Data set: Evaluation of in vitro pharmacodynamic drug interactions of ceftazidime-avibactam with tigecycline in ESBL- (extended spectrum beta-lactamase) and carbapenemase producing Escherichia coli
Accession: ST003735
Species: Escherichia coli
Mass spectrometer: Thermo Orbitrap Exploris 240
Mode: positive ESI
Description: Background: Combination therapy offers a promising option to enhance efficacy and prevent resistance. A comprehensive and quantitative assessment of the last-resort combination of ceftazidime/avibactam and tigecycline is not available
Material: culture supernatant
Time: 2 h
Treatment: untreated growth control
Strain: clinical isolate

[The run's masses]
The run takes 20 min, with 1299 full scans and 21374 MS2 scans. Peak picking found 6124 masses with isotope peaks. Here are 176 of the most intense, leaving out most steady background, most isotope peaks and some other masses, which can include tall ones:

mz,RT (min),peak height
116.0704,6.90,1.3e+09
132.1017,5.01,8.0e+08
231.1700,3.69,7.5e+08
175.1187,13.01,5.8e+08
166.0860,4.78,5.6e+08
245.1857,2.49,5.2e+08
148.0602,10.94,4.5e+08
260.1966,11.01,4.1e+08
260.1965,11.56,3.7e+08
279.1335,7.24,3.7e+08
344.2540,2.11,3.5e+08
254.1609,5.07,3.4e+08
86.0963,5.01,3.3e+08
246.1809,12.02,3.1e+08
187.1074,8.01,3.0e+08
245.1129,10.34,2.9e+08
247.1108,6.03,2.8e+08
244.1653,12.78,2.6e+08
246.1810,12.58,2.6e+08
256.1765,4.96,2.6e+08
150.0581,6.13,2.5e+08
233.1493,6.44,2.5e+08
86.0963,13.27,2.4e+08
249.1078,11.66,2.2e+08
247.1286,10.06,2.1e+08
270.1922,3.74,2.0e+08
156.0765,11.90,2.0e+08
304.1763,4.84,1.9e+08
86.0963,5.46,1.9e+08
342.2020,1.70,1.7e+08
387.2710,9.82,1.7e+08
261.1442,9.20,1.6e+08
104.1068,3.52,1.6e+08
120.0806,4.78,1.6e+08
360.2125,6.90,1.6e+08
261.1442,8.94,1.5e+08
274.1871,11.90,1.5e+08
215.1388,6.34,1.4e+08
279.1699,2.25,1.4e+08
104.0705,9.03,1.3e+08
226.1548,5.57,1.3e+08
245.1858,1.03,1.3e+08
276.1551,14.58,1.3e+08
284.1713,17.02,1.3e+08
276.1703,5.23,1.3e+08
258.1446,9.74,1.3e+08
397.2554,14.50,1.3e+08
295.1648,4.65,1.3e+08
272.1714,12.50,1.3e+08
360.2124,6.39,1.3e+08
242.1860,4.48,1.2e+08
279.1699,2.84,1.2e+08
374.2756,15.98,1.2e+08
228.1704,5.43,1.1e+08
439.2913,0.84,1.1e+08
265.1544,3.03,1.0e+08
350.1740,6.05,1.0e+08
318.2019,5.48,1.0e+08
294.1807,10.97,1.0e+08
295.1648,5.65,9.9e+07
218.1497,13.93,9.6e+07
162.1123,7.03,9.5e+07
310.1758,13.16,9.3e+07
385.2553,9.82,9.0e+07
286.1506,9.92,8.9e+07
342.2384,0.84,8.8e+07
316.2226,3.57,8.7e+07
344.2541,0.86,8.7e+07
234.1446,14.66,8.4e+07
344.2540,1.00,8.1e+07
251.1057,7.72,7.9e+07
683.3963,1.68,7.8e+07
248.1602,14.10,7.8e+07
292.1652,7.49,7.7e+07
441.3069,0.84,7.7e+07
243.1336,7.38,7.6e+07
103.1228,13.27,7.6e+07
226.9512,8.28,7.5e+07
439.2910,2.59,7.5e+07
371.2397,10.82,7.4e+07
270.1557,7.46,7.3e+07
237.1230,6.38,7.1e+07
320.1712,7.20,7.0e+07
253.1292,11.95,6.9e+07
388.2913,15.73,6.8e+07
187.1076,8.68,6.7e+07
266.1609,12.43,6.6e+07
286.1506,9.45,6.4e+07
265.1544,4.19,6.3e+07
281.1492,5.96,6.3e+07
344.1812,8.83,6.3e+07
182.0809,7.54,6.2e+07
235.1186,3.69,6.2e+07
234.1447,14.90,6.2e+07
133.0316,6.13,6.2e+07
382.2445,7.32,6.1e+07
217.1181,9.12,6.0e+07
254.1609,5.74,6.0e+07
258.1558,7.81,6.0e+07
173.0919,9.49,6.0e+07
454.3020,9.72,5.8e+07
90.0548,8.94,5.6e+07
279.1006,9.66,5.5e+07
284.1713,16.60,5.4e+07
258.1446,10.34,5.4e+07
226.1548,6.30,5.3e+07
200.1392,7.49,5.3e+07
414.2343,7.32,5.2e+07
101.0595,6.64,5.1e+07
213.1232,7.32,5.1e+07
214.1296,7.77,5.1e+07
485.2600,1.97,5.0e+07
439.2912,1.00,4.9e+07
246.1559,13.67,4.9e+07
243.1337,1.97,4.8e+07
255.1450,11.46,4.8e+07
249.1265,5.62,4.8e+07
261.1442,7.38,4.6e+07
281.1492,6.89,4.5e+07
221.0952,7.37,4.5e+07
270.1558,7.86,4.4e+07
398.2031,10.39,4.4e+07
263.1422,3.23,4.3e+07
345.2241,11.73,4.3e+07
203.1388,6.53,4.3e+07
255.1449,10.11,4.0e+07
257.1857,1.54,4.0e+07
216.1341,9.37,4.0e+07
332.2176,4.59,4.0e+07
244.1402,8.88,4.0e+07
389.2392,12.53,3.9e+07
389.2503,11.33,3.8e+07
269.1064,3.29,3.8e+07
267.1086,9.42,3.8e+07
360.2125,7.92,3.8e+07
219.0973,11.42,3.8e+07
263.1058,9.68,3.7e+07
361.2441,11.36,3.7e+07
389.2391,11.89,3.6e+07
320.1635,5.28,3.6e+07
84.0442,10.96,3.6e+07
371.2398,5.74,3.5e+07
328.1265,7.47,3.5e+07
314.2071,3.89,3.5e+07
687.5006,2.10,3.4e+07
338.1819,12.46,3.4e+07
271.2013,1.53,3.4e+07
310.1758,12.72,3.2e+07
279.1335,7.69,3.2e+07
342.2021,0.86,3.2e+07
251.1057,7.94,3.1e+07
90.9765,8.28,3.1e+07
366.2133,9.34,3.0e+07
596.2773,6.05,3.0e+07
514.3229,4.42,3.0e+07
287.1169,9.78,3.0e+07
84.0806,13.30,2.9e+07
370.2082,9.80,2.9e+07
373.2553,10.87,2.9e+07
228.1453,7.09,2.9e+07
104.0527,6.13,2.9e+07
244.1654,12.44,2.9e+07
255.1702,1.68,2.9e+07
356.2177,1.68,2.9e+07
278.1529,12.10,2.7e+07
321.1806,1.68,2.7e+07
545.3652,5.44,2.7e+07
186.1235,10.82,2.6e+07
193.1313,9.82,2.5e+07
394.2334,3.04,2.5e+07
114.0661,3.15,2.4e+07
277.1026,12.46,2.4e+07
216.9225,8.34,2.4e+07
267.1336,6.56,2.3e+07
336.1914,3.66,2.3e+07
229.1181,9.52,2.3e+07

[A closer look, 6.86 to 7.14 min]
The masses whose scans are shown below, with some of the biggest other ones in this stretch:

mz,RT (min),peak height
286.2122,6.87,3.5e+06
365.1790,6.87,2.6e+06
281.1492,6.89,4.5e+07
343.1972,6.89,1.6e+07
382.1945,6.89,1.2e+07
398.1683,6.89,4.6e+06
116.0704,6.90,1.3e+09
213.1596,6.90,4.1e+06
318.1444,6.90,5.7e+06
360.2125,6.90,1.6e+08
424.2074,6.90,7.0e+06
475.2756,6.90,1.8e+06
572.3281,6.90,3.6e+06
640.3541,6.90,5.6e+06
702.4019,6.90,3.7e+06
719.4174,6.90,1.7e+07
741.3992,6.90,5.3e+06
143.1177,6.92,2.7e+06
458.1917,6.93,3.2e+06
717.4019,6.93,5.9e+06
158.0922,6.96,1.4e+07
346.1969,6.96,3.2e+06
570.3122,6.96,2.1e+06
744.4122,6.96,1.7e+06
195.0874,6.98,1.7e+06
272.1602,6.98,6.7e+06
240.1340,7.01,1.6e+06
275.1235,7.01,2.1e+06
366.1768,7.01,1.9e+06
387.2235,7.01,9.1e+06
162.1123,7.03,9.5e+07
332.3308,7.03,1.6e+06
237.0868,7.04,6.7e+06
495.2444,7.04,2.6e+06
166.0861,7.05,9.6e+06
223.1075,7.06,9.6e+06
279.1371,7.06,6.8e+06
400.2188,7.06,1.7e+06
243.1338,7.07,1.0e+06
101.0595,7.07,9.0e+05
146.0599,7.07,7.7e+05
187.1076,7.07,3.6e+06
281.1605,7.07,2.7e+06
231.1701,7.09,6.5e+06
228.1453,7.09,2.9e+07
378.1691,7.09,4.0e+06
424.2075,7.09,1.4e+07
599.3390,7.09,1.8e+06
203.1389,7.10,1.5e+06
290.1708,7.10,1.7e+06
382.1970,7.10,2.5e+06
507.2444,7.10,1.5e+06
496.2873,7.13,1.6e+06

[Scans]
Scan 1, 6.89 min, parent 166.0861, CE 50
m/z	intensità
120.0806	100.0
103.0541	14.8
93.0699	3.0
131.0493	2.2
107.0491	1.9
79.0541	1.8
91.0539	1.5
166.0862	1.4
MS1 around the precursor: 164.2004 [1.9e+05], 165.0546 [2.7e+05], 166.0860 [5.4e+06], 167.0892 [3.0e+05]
Neutral formula C9H11NO2 ([M+H]+); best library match Phenylalanine, SMILES C(=O)(O)C(N)Cc1ccccc1. Compound class: Carboxylic acids and derivatives.
Peak assignments:
79.0541 C6H7+
91.0539 C7H7+
93.0699 C7H9+
103.0541 C8H7+
107.0491 C7H7O+
120.0806 C8H10N+
131.0493 C9H7O+
166.0862 C9H12NO2+ (precursor)

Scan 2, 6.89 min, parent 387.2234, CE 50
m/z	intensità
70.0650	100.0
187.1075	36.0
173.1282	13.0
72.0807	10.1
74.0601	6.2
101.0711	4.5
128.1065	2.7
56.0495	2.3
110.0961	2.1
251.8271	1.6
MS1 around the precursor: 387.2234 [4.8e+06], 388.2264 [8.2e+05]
Likely formula C17H30N4O6 ([M+H]+, ion C17H31N4O6+). Estimated probability 1.00.
Chance of each structure for C17H30N4O6 [M+H]+:
18% CC(NC(=O)C1CCCN1C(=O)C(NC(=O)C(N)C(C)O)C(C)C)C(=O)O (in silico)
6% CC(C)C(NC(=O)C(N)C(C)O)C(=O)N1CCCC1C(=O)N(C)CC(=O)O
76% other
Peak assignments:
70.0650 C4H8N+
72.0807 C4H10N+
74.0601 C3H8NO+
101.0711 C4H9N2O+
173.1282 C8H17N2O2+
187.1075 C8H15N2O3+

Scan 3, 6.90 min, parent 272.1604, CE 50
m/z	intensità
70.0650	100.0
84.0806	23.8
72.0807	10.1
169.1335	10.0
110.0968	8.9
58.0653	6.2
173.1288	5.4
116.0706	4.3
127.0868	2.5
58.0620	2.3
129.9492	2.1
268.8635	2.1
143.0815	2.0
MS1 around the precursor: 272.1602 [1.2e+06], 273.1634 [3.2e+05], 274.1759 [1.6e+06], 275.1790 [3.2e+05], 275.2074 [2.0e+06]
Likely formula C12H21N3O4 ([M+H]+, ion C12H22N3O4+). Estimated probability 0.99. Class: Carboxylic acids and derivatives.
Peak assignments:
58.0653 C3H8N+
70.0650 C4H8N+
72.0807 C4H10N+
84.0806 C5H10N+
110.0968 C7H12N+
116.0706 C5H10NO2+
169.1335 C9H17N2O+
173.1288 C8H17N2O2+

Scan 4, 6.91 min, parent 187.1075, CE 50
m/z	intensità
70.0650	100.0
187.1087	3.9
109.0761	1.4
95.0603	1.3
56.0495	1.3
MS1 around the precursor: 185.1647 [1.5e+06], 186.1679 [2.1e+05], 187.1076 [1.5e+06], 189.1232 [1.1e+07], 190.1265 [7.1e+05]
The ion is C8H15N2O3+. Possibly formed in the source. Estimated probability 1.00.
Peak assignments:
70.0650 C4H8N+
187.1087 C8H15N2O3+ (precursor)

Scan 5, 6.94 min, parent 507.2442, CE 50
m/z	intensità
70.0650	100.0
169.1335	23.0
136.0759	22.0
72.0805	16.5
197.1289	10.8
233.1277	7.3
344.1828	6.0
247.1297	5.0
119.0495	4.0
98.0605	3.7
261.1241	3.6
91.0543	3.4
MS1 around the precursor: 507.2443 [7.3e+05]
Likely formula C24H34N4O8 ([M+H]+, ion C24H35N4O8+). Estimated probability 1.00. Class: Polypeptides.
Chance of each structure for C24H34N4O8 [M+H]+:
21% CC(C)C(NC(=O)C1CCCN1C(=O)C(N)Cc1ccc(O)cc1)C(=O)NC(CCC(=O)O)C(=O)O (in silico)
79% other
Peak assignments:
70.0650 C4H8N+
72.0805 C4H10N+
119.0495 C8H7O+
136.0759 C8H10NO+
169.1335 C9H17N2O+
197.1289 C10H17N2O2+
233.1277 C13H17N2O2+

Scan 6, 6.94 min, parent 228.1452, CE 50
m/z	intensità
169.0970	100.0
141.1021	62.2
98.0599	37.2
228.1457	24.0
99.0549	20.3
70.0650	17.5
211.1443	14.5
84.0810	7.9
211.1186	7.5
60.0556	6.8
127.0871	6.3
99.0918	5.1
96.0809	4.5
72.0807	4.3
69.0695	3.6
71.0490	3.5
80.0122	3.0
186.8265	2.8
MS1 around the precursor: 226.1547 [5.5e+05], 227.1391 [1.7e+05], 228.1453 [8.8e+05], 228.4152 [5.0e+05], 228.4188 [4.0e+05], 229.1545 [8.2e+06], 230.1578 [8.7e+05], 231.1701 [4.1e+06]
Likely formula C9H17N5O2 ([M+H]+, ion C9H18N5O2+). Estimated probability 0.95. Class: Carboxylic acids and derivatives.
Chance of each structure for C9H17N5O2 [M+H]+:
15% CC1NC(=O)C(CCCNC(=N)N)NC1=O (in silico)
85% other
Peak assignments:
70.0650 C4H8N+
72.0807 C4H10N+
84.0810 C5H10N+
96.0809 C6H10N+
98.0599 C5H8NO+
99.0549 C4H7N2O+
99.0918 C5H11N2+
127.0871 C6H11N2O+
141.1021 C7H13N2O+
169.0970 C8H13N2O2+
211.1186 C9H15N4O2+
228.1457 C9H18N5O2+ (precursor)

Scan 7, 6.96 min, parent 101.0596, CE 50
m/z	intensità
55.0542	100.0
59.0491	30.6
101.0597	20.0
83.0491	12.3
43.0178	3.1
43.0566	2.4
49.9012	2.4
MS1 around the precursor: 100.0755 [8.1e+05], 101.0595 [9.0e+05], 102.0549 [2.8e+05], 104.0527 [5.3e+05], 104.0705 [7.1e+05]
The ion is C5H9O2+. Estimated probability 1.00. Class: Lactones. Possibly formed in the source.
Peak assignments:
55.0542 C4H7+
59.0491 C3H7O+
83.0491 C5H7O+
101.0597 C5H9O2+ (precursor)

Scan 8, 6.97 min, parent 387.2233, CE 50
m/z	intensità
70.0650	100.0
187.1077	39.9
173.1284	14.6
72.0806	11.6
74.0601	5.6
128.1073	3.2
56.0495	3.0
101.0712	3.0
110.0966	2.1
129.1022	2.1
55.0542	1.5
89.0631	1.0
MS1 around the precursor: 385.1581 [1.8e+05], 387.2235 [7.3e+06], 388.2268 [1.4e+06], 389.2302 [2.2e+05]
Likely formula C17H30N4O6 ([M+H]+, ion C17H31N4O6+). Estimated probability 1.00.
Chance of each structure for C17H30N4O6 [M+H]+:
18% CC(NC(=O)C1CCCN1C(=O)C(NC(=O)C(N)C(C)O)C(C)C)C(=O)O (in silico)
6% CC(C)C(NC(=O)C(N)C(C)O)C(=O)N1CCCC1C(=O)N(C)CC(=O)O
76% other
Peak assignments:
70.0650 C4H8N+
72.0806 C4H10N+
74.0601 C3H8NO+
173.1284 C8H17N2O2+
187.1077 C8H15N2O3+

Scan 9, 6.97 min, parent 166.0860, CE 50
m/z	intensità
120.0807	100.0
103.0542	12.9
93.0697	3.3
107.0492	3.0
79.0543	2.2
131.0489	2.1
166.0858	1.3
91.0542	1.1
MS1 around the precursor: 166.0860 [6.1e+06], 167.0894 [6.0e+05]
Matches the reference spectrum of Phenylalanine. Formula C9H11NO2, ion [M+H]+, structure C(N)(Cc1ccccc1)C(=O)O. (Organic acids and derivatives > Carboxylic acids and derivatives).
Peak assignments:
79.0543 C6H7+
91.0542 C7H7+
93.0697 C7H9+
103.0542 C8H7+
107.0492 C7H7O+
120.0807 C8H10N+
131.0489 C9H7O+
166.0858 C9H12NO2+ (precursor)

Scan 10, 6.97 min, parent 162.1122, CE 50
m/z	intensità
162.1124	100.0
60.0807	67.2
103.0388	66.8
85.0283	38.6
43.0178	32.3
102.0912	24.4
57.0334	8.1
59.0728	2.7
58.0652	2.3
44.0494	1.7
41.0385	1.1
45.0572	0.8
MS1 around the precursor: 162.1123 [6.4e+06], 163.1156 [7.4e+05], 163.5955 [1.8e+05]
The ion is C7H16NO3+. Estimated probability 1.00. Class: Organonitrogen compounds.
Peak assignments:
43.0178 C2H3O+
57.0334 C3H5O+
60.0807 C3H10N+
85.0283 C4H5O2+
102.0912 C5H12NO+
103.0388 C4H7O3+
162.1124 C7H16NO3+ (precursor)

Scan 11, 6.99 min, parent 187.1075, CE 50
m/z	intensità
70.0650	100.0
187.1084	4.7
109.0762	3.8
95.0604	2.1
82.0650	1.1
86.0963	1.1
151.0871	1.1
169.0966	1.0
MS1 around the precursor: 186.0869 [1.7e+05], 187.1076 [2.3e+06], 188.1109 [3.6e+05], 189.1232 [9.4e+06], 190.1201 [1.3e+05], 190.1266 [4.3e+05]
The ion is C8H15N2O3+. Possibly formed in the source. Estimated probability 1.00.
Peak assignments:
70.0650 C4H8N+
187.1084 C8H15N2O3+ (precursor)

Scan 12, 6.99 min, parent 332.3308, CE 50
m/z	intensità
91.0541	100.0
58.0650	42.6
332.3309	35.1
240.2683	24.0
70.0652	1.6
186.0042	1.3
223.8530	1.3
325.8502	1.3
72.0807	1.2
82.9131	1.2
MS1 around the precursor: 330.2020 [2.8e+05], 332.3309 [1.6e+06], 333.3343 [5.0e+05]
The ion is C23H42N+. Estimated probability 1.00. Class: Benzene and substituted derivatives.
Peak assignments:
58.0650 C3H8N+
91.0541 C7H7+
240.2683 C16H34N+
332.3309 C23H42N+ (precursor)

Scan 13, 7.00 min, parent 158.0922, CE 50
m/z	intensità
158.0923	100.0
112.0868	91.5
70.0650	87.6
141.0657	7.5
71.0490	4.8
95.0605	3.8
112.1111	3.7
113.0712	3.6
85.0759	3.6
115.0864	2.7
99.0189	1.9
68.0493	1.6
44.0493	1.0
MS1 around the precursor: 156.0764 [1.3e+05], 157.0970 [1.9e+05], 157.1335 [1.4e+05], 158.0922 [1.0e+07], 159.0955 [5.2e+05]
The ion is C6H12N3O2+. Estimated probability 1.00. Class: Carboxylic acids and derivatives.
Peak assignments:
70.0650 C4H8N+
71.0490 C4H7O+
95.0605 C5H7N2+
112.0868 C5H10N3+
141.0657 C6H9N2O2+
158.0923 C6H12N3O2+ (precursor)

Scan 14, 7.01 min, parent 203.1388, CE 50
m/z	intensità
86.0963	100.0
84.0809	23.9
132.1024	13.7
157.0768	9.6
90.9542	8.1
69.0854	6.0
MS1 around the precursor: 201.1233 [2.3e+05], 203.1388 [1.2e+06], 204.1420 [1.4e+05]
Likely formula C9H18N2O3 ([M+H]+, ion C9H19N2O3+). Estimated probability 0.95. Class: Carboxylic acids and derivatives.
Chance of each structure for C9H18N2O3 [M+H]+:
23% Ala-Ile, CCC(C)C(NC(=O)C(C)N)C(=O)O
4% Ala-Leu, CC(C)CC(NC(=O)C(C)N)C(=O)O
73% other
Peak assignments:
84.0809 C5H10N+
86.0963 C5H12N+
132.1024 C6H14NO2+

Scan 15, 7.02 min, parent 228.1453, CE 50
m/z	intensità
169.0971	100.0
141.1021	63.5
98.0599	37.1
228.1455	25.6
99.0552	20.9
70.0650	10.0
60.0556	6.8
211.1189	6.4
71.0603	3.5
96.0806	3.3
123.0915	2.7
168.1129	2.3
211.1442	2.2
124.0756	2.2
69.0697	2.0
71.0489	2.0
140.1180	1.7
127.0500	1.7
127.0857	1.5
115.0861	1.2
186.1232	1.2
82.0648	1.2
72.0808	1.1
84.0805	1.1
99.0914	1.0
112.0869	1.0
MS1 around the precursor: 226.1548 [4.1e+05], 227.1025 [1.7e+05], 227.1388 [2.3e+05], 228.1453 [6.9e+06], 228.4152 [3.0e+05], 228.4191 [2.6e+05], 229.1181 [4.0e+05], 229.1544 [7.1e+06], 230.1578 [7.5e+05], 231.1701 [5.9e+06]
Likely formula C9H17N5O2 ([M+H]+, ion C9H18N5O2+). Estimated probability 0.97. Class: Carboxylic acids and derivatives.
Chance of each structure for C9H17N5O2 [M+H]+:
15% CC1NC(=O)C(CCCNC(=N)N)NC1=O (in silico)
85% other
Peak assignments:
70.0650 C4H8N+
98.0599 C5H8NO+
99.0552 C4H7N2O+
141.1021 C7H13N2O+
169.0971 C8H13N2O2+
211.1189 C9H15N4O2+
228.1455 C9H18N5O2+ (precursor)

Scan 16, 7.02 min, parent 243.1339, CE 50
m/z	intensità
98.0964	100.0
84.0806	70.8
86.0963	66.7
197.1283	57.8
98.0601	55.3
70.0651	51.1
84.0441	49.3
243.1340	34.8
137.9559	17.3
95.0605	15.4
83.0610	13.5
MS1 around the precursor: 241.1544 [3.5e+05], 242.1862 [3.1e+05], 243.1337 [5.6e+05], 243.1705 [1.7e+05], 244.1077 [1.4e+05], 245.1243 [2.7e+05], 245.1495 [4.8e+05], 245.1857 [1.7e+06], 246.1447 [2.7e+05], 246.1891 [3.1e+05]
The ion is C11H19N2O4+. Estimated probability 0.99.
Peak assignments:
70.0651 C4H8N+
83.0610 C4H7N2+
84.0441 C4H6NO+
84.0806 C5H10N+
86.0963 C5H12N+
95.0605 C5H7N2+
98.0601 C5H8NO+
98.0964 C6H12N+
197.1283 C10H17N2O2+
243.1340 C11H19N2O4+ (precursor)

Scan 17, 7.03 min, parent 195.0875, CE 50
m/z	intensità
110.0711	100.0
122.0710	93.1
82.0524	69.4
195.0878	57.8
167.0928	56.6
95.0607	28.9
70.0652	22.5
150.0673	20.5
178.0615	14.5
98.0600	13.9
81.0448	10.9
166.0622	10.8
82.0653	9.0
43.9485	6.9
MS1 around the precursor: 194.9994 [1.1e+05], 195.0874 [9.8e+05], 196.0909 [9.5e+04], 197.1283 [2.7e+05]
The ion is C8H11N4O2+. Estimated probability 1.00. Class: Carboxylic acids and derivatives. Possibly formed in the source.
Peak assignments:
70.0652 C4H8N+
81.0448 C4H5N2+
82.0653 C5H8N+
95.0607 C5H7N2+
98.0600 C5H8NO+
110.0711 C5H8N3+
122.0710 C6H8N3+
167.0928 C7H11N4O+
178.0615 C8H8N3O2+
195.0878 C8H11N4O2+ (precursor)

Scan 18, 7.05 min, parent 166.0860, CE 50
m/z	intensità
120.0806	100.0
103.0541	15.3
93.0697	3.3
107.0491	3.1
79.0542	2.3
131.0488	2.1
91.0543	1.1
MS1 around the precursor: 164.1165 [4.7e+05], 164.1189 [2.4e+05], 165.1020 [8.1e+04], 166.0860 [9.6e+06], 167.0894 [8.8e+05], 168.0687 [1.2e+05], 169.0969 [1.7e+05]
Level 2: Phenylalanine | C9H11NO2 | [M+H]+ | NC(Cc1ccccc1)C(=O)O. Class: Organic acids and derivatives > Carboxylic acids and derivatives.
Peak assignments:
79.0542 C6H7+
91.0543 C7H7+
93.0697 C7H9+
103.0541 C8H7+
107.0491 C7H7O+
120.0806 C8H10N+
131.0488 C9H7O+

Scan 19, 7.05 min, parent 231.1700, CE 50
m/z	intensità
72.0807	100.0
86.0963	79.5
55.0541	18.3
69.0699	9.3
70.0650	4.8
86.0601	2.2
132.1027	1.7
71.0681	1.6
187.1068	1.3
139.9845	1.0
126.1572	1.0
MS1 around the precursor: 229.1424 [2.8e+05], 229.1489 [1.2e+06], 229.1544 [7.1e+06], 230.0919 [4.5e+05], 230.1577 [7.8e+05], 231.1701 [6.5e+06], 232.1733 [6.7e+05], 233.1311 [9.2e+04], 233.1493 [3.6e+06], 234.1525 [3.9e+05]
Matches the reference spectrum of ValylIsoleucine. Formula C11H22N2O3, ion [M+H]+, structure CCC(C)C(NC(=O)C(N)C(C)C)C(=O)O. A positional isomer or stereoisomer could give the same spectrum. Compound class: Carboxylic acids and derivatives.
Peak assignments:
55.0541 C4H7+
70.0650 C4H8N+
72.0807 C4H10N+
86.0963 C5H12N+
132.1027 C6H14NO2+

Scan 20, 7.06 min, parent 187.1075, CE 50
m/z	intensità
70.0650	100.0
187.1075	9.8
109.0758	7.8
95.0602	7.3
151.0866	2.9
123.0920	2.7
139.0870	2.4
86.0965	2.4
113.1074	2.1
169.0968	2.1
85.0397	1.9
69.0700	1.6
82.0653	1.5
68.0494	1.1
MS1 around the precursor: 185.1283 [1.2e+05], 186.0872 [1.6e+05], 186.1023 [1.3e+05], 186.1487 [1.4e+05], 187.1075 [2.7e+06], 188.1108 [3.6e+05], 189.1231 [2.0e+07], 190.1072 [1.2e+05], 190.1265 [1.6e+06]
The ion is C8H15N2O3+. Possibly formed in the source. Estimated probability 1.00.
Peak assignments:
70.0650 C4H8N+
95.0602 C5H7N2+
109.0758 C6H9N2+
187.1075 C8H15N2O3+ (precursor)

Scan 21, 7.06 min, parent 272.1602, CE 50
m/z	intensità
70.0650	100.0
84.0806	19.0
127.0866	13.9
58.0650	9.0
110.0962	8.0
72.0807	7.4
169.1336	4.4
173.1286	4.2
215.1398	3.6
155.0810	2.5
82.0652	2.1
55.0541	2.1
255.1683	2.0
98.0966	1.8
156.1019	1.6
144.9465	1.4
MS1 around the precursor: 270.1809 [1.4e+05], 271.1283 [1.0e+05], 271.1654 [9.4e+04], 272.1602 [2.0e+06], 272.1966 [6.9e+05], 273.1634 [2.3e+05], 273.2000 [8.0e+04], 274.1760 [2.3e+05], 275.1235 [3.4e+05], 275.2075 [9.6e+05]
Likely formula C12H21N3O4 ([M+H]+, ion C12H22N3O4+). Estimated probability 0.99. Class: Carboxylic acids and derivatives.
Peak assignments:
58.0650 C3H8N+
70.0650 C4H8N+
72.0807 C4H10N+
84.0806 C5H10N+
110.0962 C7H12N+
127.0866 C6H11N2O+
169.1336 C9H17N2O+
173.1286 C8H17N2O2+

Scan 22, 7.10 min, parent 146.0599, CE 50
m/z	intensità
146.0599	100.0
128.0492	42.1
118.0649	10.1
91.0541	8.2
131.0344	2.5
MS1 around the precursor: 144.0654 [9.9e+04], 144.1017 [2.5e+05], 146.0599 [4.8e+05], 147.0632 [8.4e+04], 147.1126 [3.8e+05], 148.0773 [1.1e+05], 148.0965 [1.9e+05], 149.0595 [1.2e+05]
The ion is C9H8NO+. Possibly formed in the source. Estimated probability 1.00.
Peak assignments:
91.0541 C7H7+
118.0649 C8H8N+
128.0492 C9H6N+
146.0599 C9H8NO+ (precursor)

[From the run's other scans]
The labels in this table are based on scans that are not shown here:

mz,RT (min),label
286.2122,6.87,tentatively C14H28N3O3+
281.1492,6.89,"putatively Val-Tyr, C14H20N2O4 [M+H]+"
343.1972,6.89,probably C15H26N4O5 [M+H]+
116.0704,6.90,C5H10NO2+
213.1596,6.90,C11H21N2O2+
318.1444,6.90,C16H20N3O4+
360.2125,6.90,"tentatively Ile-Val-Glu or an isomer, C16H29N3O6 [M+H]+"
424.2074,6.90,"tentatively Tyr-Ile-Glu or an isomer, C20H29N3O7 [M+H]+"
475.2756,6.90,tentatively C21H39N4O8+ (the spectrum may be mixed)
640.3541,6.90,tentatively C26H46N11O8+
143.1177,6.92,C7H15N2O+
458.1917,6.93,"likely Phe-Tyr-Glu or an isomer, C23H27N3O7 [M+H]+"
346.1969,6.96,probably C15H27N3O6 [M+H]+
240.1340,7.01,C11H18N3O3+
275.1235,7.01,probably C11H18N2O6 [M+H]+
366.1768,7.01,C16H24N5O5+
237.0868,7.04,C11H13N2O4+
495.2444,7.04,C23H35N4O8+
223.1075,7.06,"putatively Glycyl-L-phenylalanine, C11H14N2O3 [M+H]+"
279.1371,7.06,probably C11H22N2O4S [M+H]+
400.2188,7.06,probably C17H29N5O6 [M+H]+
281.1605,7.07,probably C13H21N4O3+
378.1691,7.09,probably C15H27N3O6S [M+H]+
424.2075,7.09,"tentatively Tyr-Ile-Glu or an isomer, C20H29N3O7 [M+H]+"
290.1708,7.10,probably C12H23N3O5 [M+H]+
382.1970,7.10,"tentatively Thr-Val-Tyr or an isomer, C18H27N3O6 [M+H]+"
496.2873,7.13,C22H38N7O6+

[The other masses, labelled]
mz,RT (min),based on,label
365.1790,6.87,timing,probably [M+Na]+ of the molecule that gives 343.1972 (C15H26N4O5)
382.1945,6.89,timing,probably [M+Na]+ of the molecule that gives 360.2125 (tentatively Ile-Val-Glu or an isomer)
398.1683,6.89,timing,probably [M+K]+ of the molecule that gives 360.2125 (tentatively Ile-Val-Glu or an isomer)
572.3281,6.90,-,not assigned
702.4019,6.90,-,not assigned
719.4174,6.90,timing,probably [2M+H]+ of the molecule that gives 360.2125 (tentatively Ile-Val-Glu or an isomer)
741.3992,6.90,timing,probably [2M+Na]+ of the molecule that gives 360.2125 (tentatively Ile-Val-Glu or an isomer)
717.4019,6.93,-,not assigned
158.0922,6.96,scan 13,C6H12N3O2+
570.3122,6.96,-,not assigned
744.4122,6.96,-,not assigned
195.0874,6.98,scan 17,C8H11N4O2+
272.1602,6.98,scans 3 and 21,probably C12H21N3O4 [M+H]+
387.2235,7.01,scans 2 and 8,probably C17H30N4O6 [M+H]+
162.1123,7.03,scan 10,C7H16NO3+
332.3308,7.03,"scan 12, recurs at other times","C23H42N+ (perhaps background, or a peak's tail)"
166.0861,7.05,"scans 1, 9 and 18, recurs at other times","putatively Phenylalanine, C9H11NO2 [M+H]+ (perhaps background, or a peak's tail)"
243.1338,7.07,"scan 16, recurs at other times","C11H19N2O4+ (perhaps background, or a peak's tail)"
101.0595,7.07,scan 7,C5H9O2+
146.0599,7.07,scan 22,C9H8NO+
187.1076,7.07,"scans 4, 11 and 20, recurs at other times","C8H15N2O3+ (perhaps background, or a peak's tail)"
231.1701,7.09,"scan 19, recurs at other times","putatively ValylIsoleucine or an isomer, C11H22N2O3 [M+H]+ (perhaps background, or a peak's tail)"
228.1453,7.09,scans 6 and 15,probably C9H17N5O2 [M+H]+
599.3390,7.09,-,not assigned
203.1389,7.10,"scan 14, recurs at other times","probably C9H18N2O3 [M+H]+ (perhaps background, or a peak's tail)"
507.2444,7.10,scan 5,probably C24H34N4O8 [M+H]+

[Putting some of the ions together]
- At 6.89 min, 2 masses probably come from one molecule, C15H26N4O5: 343.1972 [M+H]+ and 365.1790 [M+Na]+.
- At 6.90 min, 5 masses probably come from one molecule, tentatively Ile-Val-Glu or an isomer (C16H29N3O6): 360.2125 [M+H]+, 382.1945 [M+Na]+, 398.1683 [M+K]+, 719.4174 [2M+H]+ and 741.3992 [2M+Na]+.